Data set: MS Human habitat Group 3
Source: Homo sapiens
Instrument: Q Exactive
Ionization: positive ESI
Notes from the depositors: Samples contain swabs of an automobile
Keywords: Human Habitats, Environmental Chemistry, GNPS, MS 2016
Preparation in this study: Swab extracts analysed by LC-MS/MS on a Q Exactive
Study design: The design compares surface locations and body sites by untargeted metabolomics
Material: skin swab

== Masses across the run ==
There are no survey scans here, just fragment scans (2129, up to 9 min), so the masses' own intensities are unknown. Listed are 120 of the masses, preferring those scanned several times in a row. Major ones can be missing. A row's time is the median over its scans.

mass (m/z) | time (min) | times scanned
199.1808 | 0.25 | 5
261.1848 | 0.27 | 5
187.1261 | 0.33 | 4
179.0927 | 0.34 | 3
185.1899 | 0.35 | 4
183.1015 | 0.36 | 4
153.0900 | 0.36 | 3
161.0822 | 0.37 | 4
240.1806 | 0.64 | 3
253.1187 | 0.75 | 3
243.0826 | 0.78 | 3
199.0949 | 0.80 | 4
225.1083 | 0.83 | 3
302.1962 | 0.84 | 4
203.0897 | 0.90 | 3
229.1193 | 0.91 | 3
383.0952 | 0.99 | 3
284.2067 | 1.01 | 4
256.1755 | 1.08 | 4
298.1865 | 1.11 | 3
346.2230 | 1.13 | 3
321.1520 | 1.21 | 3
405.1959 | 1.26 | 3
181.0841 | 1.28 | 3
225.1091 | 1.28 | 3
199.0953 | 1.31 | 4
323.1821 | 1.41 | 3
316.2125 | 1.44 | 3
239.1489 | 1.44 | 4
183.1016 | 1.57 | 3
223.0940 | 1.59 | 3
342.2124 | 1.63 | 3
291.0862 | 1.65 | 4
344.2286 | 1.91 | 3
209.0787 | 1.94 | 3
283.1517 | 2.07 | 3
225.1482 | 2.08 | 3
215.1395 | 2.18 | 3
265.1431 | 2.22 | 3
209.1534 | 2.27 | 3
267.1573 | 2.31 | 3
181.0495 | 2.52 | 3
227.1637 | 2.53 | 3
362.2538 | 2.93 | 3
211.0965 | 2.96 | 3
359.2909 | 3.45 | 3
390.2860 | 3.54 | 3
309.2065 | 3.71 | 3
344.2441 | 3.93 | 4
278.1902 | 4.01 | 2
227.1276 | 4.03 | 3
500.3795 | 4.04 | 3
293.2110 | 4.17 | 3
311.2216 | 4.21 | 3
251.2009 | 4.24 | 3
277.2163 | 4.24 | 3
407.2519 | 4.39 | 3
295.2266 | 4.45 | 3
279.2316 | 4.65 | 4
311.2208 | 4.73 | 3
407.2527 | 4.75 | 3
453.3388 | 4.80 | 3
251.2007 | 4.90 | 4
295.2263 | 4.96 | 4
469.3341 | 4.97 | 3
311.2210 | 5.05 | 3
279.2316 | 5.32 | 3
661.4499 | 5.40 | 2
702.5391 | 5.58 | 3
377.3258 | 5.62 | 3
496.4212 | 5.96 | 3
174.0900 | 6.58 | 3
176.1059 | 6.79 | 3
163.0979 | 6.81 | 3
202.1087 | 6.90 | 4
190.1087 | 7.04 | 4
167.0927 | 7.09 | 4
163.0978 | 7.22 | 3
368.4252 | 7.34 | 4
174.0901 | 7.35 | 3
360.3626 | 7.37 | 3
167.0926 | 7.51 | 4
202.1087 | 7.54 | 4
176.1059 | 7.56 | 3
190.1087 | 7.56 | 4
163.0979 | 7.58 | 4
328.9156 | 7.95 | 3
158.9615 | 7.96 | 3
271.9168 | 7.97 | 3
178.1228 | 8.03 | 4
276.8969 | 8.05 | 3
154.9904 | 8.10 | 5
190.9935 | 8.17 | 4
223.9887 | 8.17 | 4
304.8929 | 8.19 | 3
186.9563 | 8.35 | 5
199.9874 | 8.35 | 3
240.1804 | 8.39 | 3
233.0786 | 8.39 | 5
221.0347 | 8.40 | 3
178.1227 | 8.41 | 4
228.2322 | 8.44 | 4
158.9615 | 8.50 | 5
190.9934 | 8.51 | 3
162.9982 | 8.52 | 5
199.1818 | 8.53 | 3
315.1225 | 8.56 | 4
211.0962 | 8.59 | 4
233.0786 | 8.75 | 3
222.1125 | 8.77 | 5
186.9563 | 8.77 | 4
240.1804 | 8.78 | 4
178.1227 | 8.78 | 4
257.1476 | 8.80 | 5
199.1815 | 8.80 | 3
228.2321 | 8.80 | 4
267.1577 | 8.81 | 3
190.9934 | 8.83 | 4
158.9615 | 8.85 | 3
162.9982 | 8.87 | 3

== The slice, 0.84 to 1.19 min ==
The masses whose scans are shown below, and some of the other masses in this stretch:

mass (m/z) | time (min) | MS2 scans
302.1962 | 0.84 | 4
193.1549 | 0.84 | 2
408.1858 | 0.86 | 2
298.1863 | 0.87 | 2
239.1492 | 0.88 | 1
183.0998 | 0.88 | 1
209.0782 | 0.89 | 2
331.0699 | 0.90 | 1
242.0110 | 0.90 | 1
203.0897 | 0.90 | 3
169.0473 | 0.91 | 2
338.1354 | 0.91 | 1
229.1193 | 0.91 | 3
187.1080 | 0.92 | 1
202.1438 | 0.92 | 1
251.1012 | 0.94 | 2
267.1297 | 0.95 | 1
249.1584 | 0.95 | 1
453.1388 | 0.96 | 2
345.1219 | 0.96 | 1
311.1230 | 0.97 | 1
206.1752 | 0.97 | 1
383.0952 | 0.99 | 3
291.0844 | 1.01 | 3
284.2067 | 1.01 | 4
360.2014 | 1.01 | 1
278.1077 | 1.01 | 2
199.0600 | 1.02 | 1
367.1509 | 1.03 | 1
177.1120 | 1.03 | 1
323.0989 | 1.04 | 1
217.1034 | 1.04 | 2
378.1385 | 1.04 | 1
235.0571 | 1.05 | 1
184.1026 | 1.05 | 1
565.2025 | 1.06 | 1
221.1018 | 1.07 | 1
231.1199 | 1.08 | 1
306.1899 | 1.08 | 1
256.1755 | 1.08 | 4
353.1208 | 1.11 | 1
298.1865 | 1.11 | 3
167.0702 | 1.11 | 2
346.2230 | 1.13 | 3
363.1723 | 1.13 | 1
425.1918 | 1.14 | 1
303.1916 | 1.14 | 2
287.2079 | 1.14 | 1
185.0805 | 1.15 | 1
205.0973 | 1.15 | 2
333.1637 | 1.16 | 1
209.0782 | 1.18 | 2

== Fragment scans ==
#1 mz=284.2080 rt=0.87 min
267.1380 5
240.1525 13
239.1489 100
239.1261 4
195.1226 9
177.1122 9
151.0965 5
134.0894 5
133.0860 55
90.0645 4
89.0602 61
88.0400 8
Tentatively 3,6,9,12,15-Pentaoxaheptadecan-1-ol, CCOCCOCCOCCOCCOCCO (C12H26O6, [M+NH4]+). Confidence 0.53. Class: Organooxygen compounds.
Peaks:
- 89.0602 C4H9O2+
- 151.0965 C6H15O4+
- 195.1226 C8H19O5+
- 239.1489 C10H23O6+
Possible structures for C12H26O6 [M+NH4]+ (probability):
- 53% 3,6,9,12,15-Pentaoxaheptadecan-1-ol, CCOCCOCCOCCOCCOCCO
- 47% none of these

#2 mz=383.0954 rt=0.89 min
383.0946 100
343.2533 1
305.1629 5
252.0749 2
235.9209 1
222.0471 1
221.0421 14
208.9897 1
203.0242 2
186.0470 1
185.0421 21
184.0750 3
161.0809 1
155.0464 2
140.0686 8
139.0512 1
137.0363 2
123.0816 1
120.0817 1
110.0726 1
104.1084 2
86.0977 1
Likely formula C15H20O10 ([M+Na]+, ion C15H20NaO10+). Confidence 0.93.
Peaks:
- 155.0464 C9H8NaO+
- 161.0809 C7H13O4+
- 185.0421 C6H10NaO5+
- 221.0421 C9H10NaO5+
- 383.0946 C15H20NaO10+ (precursor)
Possible structures for C15H20O10 [M+Na]+ (probability):
- 11% Benzoic acid + 1O, 2MeO, O-Hex, COc1cc(C(=O)OC2OC(CO)C(O)C(O)C2O)cc(OC)c1O
- 10% Glucosyringic acid, COc1cc(C(=O)O)cc(OC)c1OC1OC(CO)C(O)C(O)C1O
- 6% COc1cc(C(=O)OC2OC(CO)C(O)C(O)C2O)cc(O)c1OC
- 73% none of these

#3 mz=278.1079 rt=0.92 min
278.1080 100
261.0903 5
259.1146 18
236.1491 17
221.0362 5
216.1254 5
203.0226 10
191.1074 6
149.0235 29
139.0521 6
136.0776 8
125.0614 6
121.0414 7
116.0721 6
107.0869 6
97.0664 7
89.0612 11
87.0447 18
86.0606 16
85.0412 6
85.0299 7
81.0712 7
Low-mass fragments fit 87.0447 C4H7O2+, 86.0606 C4H8NO+.

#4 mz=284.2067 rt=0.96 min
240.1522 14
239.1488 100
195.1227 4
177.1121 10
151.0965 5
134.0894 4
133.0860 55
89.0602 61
Tentatively 3,6,9,12,15-Pentaoxaheptadecan-1-ol, CCOCCOCCOCCOCCOCCO (C12H26O6, [M+NH4]+). Confidence 0.55. Class: Organooxygen compounds.
Peaks:
- 89.0602 C4H9O2+
- 151.0965 C6H15O4+
- 195.1227 C8H19O5+
- 239.1488 C10H23O6+
Possible structures for C12H26O6 [M+NH4]+ (probability):
- 55% 3,6,9,12,15-Pentaoxaheptadecan-1-ol, CCOCCOCCOCCOCCOCCO
- 45% none of these

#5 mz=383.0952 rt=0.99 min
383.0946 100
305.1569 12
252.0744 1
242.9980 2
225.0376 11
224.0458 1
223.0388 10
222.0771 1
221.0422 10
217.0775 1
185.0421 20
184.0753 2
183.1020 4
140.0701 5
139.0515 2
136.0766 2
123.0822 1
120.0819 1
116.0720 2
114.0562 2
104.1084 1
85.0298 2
Likely formula C15H20O10 ([M+Na]+, ion C15H20NaO10+). Confidence 0.92.
Peaks:
- 183.1020 C10H15O3+
- 185.0421 C6H10NaO5+
- 221.0422 C9H10NaO5+
- 225.0376 C8H10NaO6+
- 383.0946 C15H20NaO10+ (precursor)
Possible structures for C15H20O10 [M+Na]+ (probability):
- 6% Glucosyringic acid, COc1cc(C(=O)O)cc(OC)c1OC1OC(CO)C(O)C(O)C1O
- 6% Benzoic acid + 1O, 2MeO, O-Hex, COc1cc(C(=O)OC2OC(CO)C(O)C(O)C2O)cc(OC)c1O
- 88% none of these

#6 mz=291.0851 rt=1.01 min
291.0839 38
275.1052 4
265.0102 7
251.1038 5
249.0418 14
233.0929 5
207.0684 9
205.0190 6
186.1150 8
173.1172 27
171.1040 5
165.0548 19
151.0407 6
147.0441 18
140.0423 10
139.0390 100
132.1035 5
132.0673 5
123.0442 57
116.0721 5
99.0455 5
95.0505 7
Ion formula probably C15H15O6+. A better scan would help confirm this. Confidence 0.55.
Peaks:
- 123.0442 C7H7O2+
- 139.0390 C7H7O3+
- 147.0441 C9H7O2+
- 165.0548 C9H9O3+
- 291.0839 C15H15O6+ (precursor)
Possible structures for C15H14O6 [M+H]+ (probability):
- 15% epicatechin, Oc1cc(O)c2c(c1)OC(c1ccc(O)c(O)c1)C(O)C2
- 85% none of these

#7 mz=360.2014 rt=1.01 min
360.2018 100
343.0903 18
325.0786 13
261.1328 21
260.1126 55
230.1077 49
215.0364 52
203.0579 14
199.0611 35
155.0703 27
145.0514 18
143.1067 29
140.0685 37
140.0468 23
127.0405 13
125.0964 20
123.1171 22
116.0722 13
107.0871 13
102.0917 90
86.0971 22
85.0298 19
Ion formula probably C17H30NO7+. A better scan would help confirm this. Confidence 0.76.
Peaks:
- 86.0971 C5H12N+
- 102.0917 C5H12NO+
- 123.1171 C9H15+
- 125.0964 C8H13O+
- 140.0468 C7H8O3+•
- 143.1067 C8H15O2+
- 155.0703 C8H11O3+
- 199.0611 C9H11O5+
- 260.1126 C11H18NO6+
- 261.1328 C12H21O6+
- 360.2018 C17H30NO7+ (precursor)

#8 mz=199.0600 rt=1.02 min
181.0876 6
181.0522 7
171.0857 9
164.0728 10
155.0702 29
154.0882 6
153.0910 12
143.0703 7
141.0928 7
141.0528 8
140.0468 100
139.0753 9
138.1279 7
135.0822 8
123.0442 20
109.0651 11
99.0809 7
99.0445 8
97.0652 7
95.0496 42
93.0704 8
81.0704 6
The ion is C9H11O5+. Confidence 1.00. Class: Benzene and substituted derivatives.
Peaks:
- 81.0704 C6H9+
- 93.0704 C7H9+
- 95.0496 C6H7O+
- 97.0652 C6H9O+
- 99.0445 C5H7O2+
- 99.0809 C6H11O+
- 109.0651 C7H9O+
- 123.0442 C7H7O2+
- 140.0468 C7H8O3+•
- 143.0703 C7H11O3+
- 155.0702 C8H11O3+

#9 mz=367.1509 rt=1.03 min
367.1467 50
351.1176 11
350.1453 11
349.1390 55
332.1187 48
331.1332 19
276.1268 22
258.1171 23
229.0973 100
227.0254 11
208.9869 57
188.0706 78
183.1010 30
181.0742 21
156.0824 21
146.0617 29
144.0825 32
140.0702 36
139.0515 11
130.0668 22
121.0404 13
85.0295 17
Likely formula C17H22N2O7 ([M+H]+, ion C17H23N2O7+). Confidence 0.79.
Peaks:
- 85.0295 C4H5O2+
- 121.0404 C6H5N2O+
- 139.0515 C6H7N2O2+
- 140.0702 C7H10NO2+
- 181.0742 C9H11NO3+•
- 183.1010 C10H15O3+
- 188.0706 C11H10NO2+
- 229.0973 C13H13N2O2+
- 349.1390 C17H21N2O6+
- 351.1176 C16H19N2O7+
- 367.1467 C17H23N2O7+ (precursor)
Possible structures for C17H22N2O7 [M+H]+ (probability):
- 16% 1-beta-D-Glucopyranosyl-L-tryptophan, NC(Cc1cn(C2OC(CO)C(O)C(O)C2O)c2ccccc12)C(=O)O
- 84% none of these

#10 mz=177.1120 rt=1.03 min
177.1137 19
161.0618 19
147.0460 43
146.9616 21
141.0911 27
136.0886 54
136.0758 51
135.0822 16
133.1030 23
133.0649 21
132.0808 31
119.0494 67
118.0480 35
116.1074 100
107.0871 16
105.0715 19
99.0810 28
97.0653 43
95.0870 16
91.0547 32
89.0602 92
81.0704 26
The ion at 89.0602 would be the monomer if this is a proton-bound dimer. Neutral losses: 2 H2O to 141.0911. Low-mass fragments fit 132.0808 C9H10N+, 116.1074 C6H14NO+, 99.0810 C6H11O+, 89.0602 C4H9O2+. Commonly read as 89.0602 (polyethylene glycol unit), though other structures fit.

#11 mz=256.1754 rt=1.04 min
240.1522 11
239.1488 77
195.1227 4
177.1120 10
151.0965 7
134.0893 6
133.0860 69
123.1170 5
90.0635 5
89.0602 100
pentaethylene glycol, OCCOCCOCCOCCOCCO; C10H22O6, [M+NH4]+. No standard was run. Confidence 0.91. Class: Organooxygen compounds.
Peaks:
- 89.0602 C4H9O2+ (piece *CCOCCO)
- 123.1170 C9H15+
- 151.0965 C6H15O4+ (piece *OCCOCCOCCO)
- 177.1120 C8H17O4+ (piece *CCOCCOCCOCCO)
- 195.1227 C8H19O5+ (piece *OCCOCCOCCOCCO)
- 239.1488 C10H23O6+
Possible structures for C10H22O6 [M+NH4]+ (probability):
- 91% pentaethylene glycol, OCCOCCOCCOCCOCCO
- 9% none of these

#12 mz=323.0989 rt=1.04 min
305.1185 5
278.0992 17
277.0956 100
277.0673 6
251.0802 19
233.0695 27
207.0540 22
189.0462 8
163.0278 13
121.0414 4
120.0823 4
Likely metal adduct ion. Confidence 0.51.

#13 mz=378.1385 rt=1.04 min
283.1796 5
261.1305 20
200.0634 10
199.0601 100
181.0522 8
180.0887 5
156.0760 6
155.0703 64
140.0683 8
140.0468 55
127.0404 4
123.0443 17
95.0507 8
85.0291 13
Elutes with scan 2, and the two masses fit one molecule, C15H20O10, as [M+Na]+ there and [M+NH4]+ here. [M+NH4]+ of C15H20O10: Glucosyringic acid, COc1cc(C(=O)O)cc(OC)c1OC1OC(CO)C(O)C(O)C1O, or an isomer much like it. Confidence 0.93. Class: Tannins.
Peaks:
- 85.0291 C4H5O2+
- 123.0443 C7H7O2+
- 140.0468 C7H8O3+•
- 155.0703 C8H11O3+
- 199.0601 C9H11O5+
Possible structures for C15H20O10 [M+NH4]+ (probability):
- 40% Glucosyringic acid, COc1cc(C(=O)O)cc(OC)c1OC1OC(CO)C(O)C(O)C1O
- 12% Benzoic acid + 1O, 2MeO, O-Hex, COc1cc(C(=O)OC2OC(CO)C(O)C(O)C2O)cc(OC)c1O
- 48% none of these

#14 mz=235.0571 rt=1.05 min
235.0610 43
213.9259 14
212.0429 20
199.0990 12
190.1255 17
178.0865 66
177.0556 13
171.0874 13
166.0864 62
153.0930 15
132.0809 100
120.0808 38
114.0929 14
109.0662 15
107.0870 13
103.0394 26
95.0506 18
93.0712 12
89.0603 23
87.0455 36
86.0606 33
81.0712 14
Low-mass fragments fit 171.0874 C6H11N4O2+, 103.0394 C4H7O3+, 89.0603 C4H9O2+. Commonly read as 89.0603 (polyethylene glycol unit), though other structures fit.

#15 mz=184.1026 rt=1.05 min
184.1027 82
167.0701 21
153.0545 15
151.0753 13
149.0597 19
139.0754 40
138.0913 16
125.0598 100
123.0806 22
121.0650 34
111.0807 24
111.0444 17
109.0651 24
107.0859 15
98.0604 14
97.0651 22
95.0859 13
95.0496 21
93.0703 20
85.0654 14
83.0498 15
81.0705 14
Ion formula probably C6H11N6O+. The selected precursor is its M+1 isotope peak.

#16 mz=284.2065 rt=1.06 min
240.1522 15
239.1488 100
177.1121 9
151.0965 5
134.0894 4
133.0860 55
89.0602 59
Tentatively 3,6,9,12,15-Pentaoxaheptadecan-1-ol, CCOCCOCCOCCOCCOCCO (C12H26O6, [M+NH4]+). Confidence 0.55. Class: Organooxygen compounds.
Peaks:
- 89.0602 C4H9O2+
- 151.0965 C6H15O4+
- 239.1488 C10H23O6+
Possible structures for C12H26O6 [M+NH4]+ (probability):
- 55% 3,6,9,12,15-Pentaoxaheptadecan-1-ol, CCOCCOCCOCCOCCOCCO
- 45% none of these

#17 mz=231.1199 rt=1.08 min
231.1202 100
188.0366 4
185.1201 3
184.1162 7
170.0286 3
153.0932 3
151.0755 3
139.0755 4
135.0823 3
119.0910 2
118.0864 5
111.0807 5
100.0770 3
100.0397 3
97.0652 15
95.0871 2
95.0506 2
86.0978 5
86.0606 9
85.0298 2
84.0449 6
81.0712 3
Not annotated.

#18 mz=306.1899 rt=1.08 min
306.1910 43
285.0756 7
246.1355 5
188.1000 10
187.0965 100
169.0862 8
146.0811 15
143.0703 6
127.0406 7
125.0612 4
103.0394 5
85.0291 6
Ion formula probably C12H29NNaO6+. Another ion of the same compound would help confirm this. Confidence 0.83.
Peaks:
- 85.0291 C4H5O2+
- 103.0394 C4H7O3+
- 143.0703 C7H11O3+
- 146.0811 C6H12NO3+
- 169.0862 C9H13O3+
- 187.0965 C9H15O4+
- 306.1910 C12H29NNaO6+ (precursor)

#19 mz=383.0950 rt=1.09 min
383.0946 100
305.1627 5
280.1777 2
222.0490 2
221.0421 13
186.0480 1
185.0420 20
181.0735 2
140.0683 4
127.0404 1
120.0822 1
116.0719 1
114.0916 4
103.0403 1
Comes out with scan 13, and the two masses fit one molecule, C15H20O10, as [M+NH4]+ there and [M+Na]+ here. The ion is then C15H20NaO10+.
Peaks:
- 185.0420 C6H10NaO5+
- 221.0421 C9H10NaO5+
- 383.0946 C15H20NaO10+ (precursor)

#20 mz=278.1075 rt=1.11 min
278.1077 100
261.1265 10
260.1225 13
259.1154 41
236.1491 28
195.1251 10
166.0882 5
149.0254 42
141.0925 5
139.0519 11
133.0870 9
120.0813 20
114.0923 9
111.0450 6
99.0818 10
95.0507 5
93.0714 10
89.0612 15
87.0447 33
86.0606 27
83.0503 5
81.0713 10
Low-mass fragments fit 120.0813 C8H10N+, 114.0923 C6H12NO+, 111.0450 C6H7O2+, 87.0447 C4H7O2+, 86.0606 C4H8NO+. Commonly read as 120.0813 (phenylalanine immonium), though other structures fit.

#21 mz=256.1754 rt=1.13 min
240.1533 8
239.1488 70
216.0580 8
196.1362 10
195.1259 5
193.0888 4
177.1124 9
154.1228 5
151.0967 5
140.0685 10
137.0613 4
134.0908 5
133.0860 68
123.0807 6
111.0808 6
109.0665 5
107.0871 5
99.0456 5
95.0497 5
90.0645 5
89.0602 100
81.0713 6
Likely pentaethylene glycol, OCCOCCOCCOCCOCCO (C10H22O6, [M+NH4]+). Confidence 0.79. Class: Organooxygen compounds.
Peaks:
- 89.0602 C4H9O2+ (piece *CCOCCO)
- 95.0497 C6H7O+
- 111.0808 C7H11O+
- 151.0967 C6H15O4+ (piece *OCCOCCOCCO)
- 154.1228 C9H16NO+
- 177.1124 C8H17O4+ (piece *CCOCCOCCOCCO)
- 239.1488 C10H23O6+
Possible structures for C10H22O6 [M+NH4]+ (probability):
- 79% pentaethylene glycol, OCCOCCOCCOCCOCCO
- 21% none of these

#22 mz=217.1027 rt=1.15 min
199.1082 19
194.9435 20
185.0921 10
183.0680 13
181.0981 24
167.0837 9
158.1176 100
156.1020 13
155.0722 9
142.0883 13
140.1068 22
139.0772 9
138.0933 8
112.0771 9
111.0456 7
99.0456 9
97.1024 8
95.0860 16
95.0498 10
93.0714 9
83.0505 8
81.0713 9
Low-mass fragments fit 95.0860 C7H11+, 95.0498 C6H7O+.

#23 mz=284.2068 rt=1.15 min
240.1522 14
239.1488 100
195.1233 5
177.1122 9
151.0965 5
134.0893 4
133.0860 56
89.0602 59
Tentatively 3,6,9,12,15-Pentaoxaheptadecan-1-ol, CCOCCOCCOCCOCCOCCO (C12H26O6, [M+NH4]+). Confidence 0.54. Class: Organooxygen compounds.
Peaks:
- 89.0602 C4H9O2+
- 151.0965 C6H15O4+
- 195.1233 C8H19O5+
- 239.1488 C10H23O6+
Possible structures for C12H26O6 [M+NH4]+ (probability):
- 54% 3,6,9,12,15-Pentaoxaheptadecan-1-ol, CCOCCOCCOCCOCCOCCO
- 46% none of these

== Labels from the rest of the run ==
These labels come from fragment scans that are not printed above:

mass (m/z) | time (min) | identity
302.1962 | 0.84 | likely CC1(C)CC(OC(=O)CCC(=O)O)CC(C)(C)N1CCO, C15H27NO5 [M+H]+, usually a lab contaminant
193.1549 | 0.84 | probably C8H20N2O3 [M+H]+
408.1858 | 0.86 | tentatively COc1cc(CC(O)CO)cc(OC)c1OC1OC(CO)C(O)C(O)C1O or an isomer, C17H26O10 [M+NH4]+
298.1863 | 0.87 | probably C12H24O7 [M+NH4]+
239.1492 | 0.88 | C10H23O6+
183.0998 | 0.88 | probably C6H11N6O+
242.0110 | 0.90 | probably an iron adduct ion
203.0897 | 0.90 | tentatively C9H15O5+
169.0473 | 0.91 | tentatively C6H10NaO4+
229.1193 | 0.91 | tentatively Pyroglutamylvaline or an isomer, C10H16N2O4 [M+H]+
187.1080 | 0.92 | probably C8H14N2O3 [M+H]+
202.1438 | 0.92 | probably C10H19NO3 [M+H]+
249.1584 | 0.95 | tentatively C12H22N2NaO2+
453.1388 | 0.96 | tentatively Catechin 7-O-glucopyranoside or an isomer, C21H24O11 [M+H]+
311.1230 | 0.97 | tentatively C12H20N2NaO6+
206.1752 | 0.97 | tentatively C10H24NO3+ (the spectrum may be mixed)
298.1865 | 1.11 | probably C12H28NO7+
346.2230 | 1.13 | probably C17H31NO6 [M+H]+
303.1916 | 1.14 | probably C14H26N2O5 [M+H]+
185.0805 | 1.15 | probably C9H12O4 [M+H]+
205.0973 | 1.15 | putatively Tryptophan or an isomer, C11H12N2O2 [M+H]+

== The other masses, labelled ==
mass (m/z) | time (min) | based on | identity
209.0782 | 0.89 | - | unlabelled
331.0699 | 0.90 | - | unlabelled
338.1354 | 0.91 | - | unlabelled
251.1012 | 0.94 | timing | probably [M+Na]+ of the molecule that gives 229.1193 (tentatively Pyroglutamylvaline or an isomer)
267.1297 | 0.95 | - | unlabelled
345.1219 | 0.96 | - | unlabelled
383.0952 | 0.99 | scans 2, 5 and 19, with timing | probably [M+Na]+ of the molecule that gives 378.1385 (Glucosyringic acid or an isomer)
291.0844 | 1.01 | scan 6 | tentatively C15H15O6+
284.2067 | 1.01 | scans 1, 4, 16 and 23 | tentatively 3,6,9,12,15-Pentaoxaheptadecan-1-ol, C12H26O6 [M+NH4]+, usually a lab contaminant
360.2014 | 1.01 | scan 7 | tentatively C17H30NO7+
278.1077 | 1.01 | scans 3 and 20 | unlabelled
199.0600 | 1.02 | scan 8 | C9H11O5+
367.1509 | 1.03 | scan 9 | probably C17H22N2O7 [M+H]+
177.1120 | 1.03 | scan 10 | unlabelled
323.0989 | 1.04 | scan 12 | probably a metal adduct ion
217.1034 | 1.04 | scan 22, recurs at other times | unlabelled (perhaps background, or a peak's tail)
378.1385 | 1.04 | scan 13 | Glucosyringic acid or an isomer, C15H20O10 [M+NH4]+
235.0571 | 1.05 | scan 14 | unlabelled
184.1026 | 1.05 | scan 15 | perhaps an isotope peak of C6H11N6O+
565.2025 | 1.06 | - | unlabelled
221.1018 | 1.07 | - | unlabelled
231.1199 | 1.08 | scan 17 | unlabelled
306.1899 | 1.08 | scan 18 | tentatively C12H29NNaO6+
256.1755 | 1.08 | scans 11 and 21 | pentaethylene glycol, C10H22O6 [M+NH4]+, usually a lab contaminant
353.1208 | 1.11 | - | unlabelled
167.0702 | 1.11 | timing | probably [M+H-H2O]+ of the molecule that gives 185.0805 (C9H12O4)
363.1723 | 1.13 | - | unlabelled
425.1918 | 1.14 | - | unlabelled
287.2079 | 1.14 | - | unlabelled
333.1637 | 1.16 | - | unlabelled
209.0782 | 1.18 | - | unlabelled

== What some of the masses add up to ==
- At 0.91 min, 2 masses probably come from one molecule, tentatively Pyroglutamylvaline or an isomer (C10H16N2O4): 229.1193 [M+H]+ and 251.1012 [M+Na]+.
- At 1.04 min, 2 masses probably come from one molecule, Glucosyringic acid or an isomer (C15H20O10): 378.1385 [M+NH4]+ and 383.0952 [M+Na]+.
- At 1.15 min, 2 masses probably come from one molecule, C9H12O4: 185.0805 [M+H]+ and 167.0702 [M+H-H2O]+.